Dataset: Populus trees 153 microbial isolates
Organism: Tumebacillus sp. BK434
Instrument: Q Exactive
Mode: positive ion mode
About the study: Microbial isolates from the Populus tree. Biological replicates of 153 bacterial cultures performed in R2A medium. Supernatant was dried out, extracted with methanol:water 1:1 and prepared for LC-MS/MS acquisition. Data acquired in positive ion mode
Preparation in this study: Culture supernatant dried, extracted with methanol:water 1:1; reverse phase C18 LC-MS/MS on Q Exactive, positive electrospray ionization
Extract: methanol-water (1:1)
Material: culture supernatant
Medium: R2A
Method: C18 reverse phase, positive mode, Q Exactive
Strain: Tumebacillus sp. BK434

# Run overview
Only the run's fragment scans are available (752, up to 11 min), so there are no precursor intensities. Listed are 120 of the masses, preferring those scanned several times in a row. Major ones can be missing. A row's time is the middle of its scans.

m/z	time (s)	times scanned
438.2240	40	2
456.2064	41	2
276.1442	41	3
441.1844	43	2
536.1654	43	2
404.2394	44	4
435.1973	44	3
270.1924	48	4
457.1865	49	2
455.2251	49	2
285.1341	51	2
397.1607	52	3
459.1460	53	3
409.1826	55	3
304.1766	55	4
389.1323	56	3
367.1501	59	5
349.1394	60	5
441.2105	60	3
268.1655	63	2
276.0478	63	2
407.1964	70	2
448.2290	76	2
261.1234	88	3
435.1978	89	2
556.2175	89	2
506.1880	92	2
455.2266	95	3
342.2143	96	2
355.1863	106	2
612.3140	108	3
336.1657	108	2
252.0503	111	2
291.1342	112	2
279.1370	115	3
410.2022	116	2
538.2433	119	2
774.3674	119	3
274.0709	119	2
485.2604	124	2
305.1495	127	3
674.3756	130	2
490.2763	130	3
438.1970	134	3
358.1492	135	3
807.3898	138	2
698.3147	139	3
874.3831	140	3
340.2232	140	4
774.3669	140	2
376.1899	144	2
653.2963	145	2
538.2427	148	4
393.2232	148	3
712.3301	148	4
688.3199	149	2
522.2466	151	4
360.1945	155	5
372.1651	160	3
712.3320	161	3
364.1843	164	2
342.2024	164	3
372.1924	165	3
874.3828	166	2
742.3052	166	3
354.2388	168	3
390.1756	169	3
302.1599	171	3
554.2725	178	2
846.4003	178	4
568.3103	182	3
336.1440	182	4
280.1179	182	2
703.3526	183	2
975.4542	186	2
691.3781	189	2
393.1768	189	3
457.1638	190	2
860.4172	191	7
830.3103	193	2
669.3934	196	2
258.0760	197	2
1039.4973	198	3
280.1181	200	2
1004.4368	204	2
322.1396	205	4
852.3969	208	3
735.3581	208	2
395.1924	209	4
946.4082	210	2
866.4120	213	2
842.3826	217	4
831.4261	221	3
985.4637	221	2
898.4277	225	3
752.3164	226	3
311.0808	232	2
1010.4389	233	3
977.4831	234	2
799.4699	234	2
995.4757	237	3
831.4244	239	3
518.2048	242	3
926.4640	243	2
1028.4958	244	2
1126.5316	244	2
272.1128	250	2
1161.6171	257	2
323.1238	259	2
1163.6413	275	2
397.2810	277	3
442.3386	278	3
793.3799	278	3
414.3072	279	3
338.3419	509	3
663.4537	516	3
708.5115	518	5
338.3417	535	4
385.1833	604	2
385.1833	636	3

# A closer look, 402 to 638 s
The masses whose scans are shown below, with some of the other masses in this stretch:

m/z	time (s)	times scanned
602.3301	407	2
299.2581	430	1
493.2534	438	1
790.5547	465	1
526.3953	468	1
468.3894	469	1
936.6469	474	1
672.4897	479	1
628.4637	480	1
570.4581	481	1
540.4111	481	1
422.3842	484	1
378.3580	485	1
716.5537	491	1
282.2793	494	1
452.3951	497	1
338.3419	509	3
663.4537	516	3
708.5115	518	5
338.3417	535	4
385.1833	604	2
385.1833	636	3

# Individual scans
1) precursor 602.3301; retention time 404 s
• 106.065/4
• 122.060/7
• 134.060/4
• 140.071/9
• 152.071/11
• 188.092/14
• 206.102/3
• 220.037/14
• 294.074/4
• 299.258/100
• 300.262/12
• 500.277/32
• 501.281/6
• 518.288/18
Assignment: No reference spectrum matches. Formula: undetermined. Low-mass fragments fit 152.071 C8H10NO2+, 140.071 C7H10NO2+, 122.060 C7H8NO+.

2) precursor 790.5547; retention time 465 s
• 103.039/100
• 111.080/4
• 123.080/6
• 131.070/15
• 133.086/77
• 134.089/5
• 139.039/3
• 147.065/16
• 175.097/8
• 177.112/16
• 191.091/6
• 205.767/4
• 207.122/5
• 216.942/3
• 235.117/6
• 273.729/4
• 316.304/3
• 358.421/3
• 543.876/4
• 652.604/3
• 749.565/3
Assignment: Likely formula C38H76O15 ([M+NH4]+, ion C38H80NO15+).
Fragment ions: m/z 235.117 C10H19O6+; m/z 207.122 C9H19O5+; m/z 191.091 C8H15O5+; m/z 177.112 C8H17O4+; m/z 175.097 C8H15O4+; m/z 147.065 C6H11O4+; m/z 133.086 C6H13O3+; m/z 131.070 C6H11O3+; m/z 123.080 C8H11O+; m/z 103.039 C4H7O3+
Structure candidates for C38H76O15 [M+NH4]+, most likely first: CCCCCCCCOCCOCCOCCOCCOCCOCCOCCOCCOCCOCCOCCOCCOCC(=O)OC(C)(C)C 0.11; CCCCCCCCCCCCOCCOCCOCCOCCOCCOCCOCCOCCOCCOCCOCCOCCOCC(=O)O 0.04; none of these 0.85

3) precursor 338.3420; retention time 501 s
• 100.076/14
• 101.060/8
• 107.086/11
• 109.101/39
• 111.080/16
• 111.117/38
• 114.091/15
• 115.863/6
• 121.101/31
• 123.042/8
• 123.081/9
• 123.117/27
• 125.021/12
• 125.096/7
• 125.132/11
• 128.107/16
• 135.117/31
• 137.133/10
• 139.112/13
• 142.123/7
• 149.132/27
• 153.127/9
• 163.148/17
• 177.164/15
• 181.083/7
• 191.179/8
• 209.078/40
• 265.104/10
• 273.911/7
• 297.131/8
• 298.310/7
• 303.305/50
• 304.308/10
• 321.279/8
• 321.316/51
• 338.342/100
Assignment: A weak lead: FA 22:1 amide, C22H43NO, [M+H]+.
Fragment ions: m/z 338.342 precursor; m/z 321.316 C22H41O+; m/z 303.305 C22H39+; m/z 298.310 C19H40NO+; m/z 177.164 C13H21+; m/z 163.148 C12H19+; m/z 153.127 C10H17O+; m/z 149.132 C11H17+; m/z 142.123 C8H16NO+; m/z 139.112 C9H15O+; m/z 137.133 C10H17+; m/z 135.117 C10H15+; m/z 128.107 C7H14NO+; m/z 125.132 C9H17+; m/z 125.096 C8H13O+; m/z 123.117 C9H15+; m/z 123.081 C8H11O+; m/z 121.101 C9H13+; m/z 114.091 C6H12NO+; m/z 111.117 C8H15+; m/z 111.080 C7H11O+; m/z 109.101 C8H13+; m/z 107.086 C8H11+; m/z 100.076 C5H10NO+

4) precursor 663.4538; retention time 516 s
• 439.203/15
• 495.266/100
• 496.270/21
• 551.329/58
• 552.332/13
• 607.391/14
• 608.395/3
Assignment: Likely Tris(2,4-di-tert-butylphenyl)phosphate, CC(C)(C)c1ccc(OP(=O)(Oc2ccc(C(C)(C)C)cc2C(C)(C)C)Oc2ccc(C(C)(C)C)cc2C(C)(C)C)c(C(C)(C)C)c1 (C42H63O4P, [M+H]+). Class: Organic phosphoric acids and derivatives.
Fragment ions: m/z 607.391 C38H56O4P+; m/z 551.329 C34H48O4P+; m/z 495.266 C30H40O4P+; m/z 439.203 C26H32O4P+
Structure candidates for C42H63O4P [M+H]+, most likely first: Tris(2,4-di-tert-butylphenyl)phosphate, CC(C)(C)c1ccc(OP(=O)(Oc2ccc(C(C)(C)C)cc2C(C)(C)C)Oc2ccc(C(C)(C)C)cc2C(C)(C)C)c(C(C)(C)C)c1 0.84; none of these 0.16

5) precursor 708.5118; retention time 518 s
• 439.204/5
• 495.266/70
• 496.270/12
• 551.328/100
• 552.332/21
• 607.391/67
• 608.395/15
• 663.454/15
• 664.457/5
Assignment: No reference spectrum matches. Ranked ion formulas (unconfirmed): C44H71NO4P+, score 0.16. Losses from the precursor: C2H7N to 663.454.

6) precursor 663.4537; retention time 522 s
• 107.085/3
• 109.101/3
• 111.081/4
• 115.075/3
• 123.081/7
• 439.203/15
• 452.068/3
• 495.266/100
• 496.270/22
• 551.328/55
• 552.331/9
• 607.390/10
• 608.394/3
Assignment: Likely Tris(2,4-di-tert-butylphenyl)phosphate, CC(C)(C)c1ccc(OP(=O)(Oc2ccc(C(C)(C)C)cc2C(C)(C)C)Oc2ccc(C(C)(C)C)cc2C(C)(C)C)c(C(C)(C)C)c1 (C42H63O4P, [M+H]+).
Fragment ions: m/z 607.390 C38H56O4P+; m/z 551.328 C34H48O4P+; m/z 495.266 C30H40O4P+; m/z 439.203 C26H32O4P+; m/z 123.081 C8H11O+
Structure candidates for C42H63O4P [M+H]+, most likely first: Tris(2,4-di-tert-butylphenyl)phosphate, CC(C)(C)c1ccc(OP(=O)(Oc2ccc(C(C)(C)C)cc2C(C)(C)C)Oc2ccc(C(C)(C)C)cc2C(C)(C)C)c(C(C)(C)C)c1 0.82; none of these 0.18

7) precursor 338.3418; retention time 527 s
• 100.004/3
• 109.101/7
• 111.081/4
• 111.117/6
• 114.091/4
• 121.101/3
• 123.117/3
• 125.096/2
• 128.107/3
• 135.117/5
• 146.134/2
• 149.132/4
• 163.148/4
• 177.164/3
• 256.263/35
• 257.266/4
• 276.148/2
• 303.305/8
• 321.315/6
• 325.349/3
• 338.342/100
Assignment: Likely formula C22H43NO ([M+H]+, ion C22H44NO+).
Fragment ions: m/z 338.342 precursor; m/z 321.315 C22H41O+; m/z 303.305 C22H39+; m/z 256.263 C16H34NO+; m/z 177.164 C13H21+; m/z 163.148 C12H19+; m/z 149.132 C11H17+; m/z 135.117 C10H15+; m/z 128.107 C7H14NO+; m/z 125.096 C8H13O+; m/z 123.117 C9H15+; m/z 121.101 C9H13+; m/z 114.091 C6H12NO+; m/z 111.117 C8H15+; m/z 111.081 C7H11O+; m/z 109.101 C8H13+

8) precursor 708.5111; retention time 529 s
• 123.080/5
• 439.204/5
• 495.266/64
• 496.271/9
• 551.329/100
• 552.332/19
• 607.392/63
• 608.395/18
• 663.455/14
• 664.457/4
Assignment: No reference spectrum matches. Ranked ion formulas (unconfirmed): C44H71NO4P+, score 0.09. Losses from the precursor: C2H7N to 663.455.

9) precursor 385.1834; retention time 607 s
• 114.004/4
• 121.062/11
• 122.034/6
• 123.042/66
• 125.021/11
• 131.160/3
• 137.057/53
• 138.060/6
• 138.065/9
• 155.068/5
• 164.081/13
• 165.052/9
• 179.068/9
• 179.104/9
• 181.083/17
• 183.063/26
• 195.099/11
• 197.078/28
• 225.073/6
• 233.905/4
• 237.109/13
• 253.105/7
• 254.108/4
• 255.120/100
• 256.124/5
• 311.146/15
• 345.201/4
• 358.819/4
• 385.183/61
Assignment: Tentative composition C17H30NaO8+.
Fragment ions: m/z 385.183 precursor; m/z 311.146 C14H24NaO6+; m/z 255.120 C11H20NaO5+; m/z 253.105 C11H18NaO5+; m/z 237.109 C11H18NaO4+; m/z 225.073 C9H14NaO5+; m/z 197.078 C8H14NaO4+; m/z 195.099 C9H16NaO3+; m/z 183.063 C7H12NaO4+; m/z 181.083 C8H14NaO3+; m/z 179.104 C9H16NaO2+; m/z 179.068 C8H12NaO3+; m/z 165.052 C7H10NaO3+; m/z 155.068 C6H12NaO3+; m/z 137.057 C6H10NaO2+; m/z 125.021 C4H6NaO3+; m/z 123.042 C5H8NaO2+; m/z 121.062 C6H10NaO+

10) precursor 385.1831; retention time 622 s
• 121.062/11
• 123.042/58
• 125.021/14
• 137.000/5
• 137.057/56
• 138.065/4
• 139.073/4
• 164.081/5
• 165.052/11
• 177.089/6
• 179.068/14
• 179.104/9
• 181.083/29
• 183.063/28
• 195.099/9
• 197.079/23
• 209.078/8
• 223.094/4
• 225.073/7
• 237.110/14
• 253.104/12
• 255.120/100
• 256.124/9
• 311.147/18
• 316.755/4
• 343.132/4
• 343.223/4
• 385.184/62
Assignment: Tentative composition C17H30NaO8+.
Fragment ions: m/z 385.184 precursor; m/z 311.147 C14H24NaO6+; m/z 255.120 C11H20NaO5+; m/z 253.104 C11H18NaO5+; m/z 237.110 C11H18NaO4+; m/z 225.073 C9H14NaO5+; m/z 223.094 C10H16NaO4+; m/z 209.078 C9H14NaO4+; m/z 197.079 C8H14NaO4+; m/z 195.099 C9H16NaO3+; m/z 183.063 C7H12NaO4+; m/z 181.083 C8H14NaO3+; m/z 179.104 C9H16NaO2+; m/z 179.068 C8H12NaO3+; m/z 177.089 C9H14NaO2+; m/z 165.052 C7H10NaO3+; m/z 139.073 C6H12NaO2+; m/z 137.057 C6H10NaO2+; m/z 125.021 C4H6NaO3+; m/z 123.042 C5H8NaO2+; m/z 121.062 C6H10NaO+

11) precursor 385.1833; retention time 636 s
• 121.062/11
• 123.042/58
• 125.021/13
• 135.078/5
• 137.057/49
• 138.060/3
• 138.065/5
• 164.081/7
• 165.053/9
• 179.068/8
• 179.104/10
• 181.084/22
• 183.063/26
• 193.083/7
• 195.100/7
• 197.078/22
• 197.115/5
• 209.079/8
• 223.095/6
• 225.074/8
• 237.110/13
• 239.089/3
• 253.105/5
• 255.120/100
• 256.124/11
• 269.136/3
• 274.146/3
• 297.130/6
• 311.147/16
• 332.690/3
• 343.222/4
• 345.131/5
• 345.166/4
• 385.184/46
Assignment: Tentative composition C17H30NaO8+.
Fragment ions: m/z 385.184 precursor; m/z 311.147 C14H24NaO6+; m/z 297.130 C13H22NaO6+; m/z 255.120 C11H20NaO5+; m/z 253.105 C11H18NaO5+; m/z 237.110 C11H18NaO4+; m/z 225.074 C9H14NaO5+; m/z 223.095 C10H16NaO4+; m/z 209.079 C9H14NaO4+; m/z 197.115 C9H18NaO3+; m/z 197.078 C8H14NaO4+; m/z 195.100 C9H16NaO3+; m/z 193.083 C9H14NaO3+; m/z 183.063 C7H12NaO4+; m/z 181.084 C8H14NaO3+; m/z 179.104 C9H16NaO2+; m/z 179.068 C8H12NaO3+; m/z 165.053 C7H10NaO3+; m/z 137.057 C6H10NaO2+; m/z 135.078 C7H12NaO+; m/z 125.021 C4H6NaO3+; m/z 123.042 C5H8NaO2+; m/z 121.062 C6H10NaO+

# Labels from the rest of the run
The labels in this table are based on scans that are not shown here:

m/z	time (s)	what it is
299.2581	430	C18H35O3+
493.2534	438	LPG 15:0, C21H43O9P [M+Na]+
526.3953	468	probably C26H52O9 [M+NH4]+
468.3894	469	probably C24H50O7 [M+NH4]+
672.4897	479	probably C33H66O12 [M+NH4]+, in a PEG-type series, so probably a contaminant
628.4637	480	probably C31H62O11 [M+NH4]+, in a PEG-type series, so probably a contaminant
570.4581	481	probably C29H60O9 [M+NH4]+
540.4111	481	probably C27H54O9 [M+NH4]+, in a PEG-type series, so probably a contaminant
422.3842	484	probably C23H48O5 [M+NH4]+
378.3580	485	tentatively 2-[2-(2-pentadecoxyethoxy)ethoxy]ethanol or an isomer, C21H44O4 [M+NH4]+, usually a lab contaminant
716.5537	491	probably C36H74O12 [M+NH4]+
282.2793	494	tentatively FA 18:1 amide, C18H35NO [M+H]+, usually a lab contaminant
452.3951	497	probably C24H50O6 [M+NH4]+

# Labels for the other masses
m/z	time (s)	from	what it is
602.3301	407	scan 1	unlabelled
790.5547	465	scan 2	probably C38H76O15 [M+NH4]+
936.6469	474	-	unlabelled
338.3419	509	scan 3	tentatively FA 22:1 amide, C22H43NO [M+H]+, usually a lab contaminant
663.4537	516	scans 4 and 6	likely Tris(2,4-di-tert-butylphenyl)phosphate, C42H63O4P [M+H]+, usually a lab contaminant
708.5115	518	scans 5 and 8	unlabelled
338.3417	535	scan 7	probably C22H43NO [M+H]+
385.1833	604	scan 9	tentatively C17H30NaO8+
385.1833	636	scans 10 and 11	tentatively C17H30NaO8+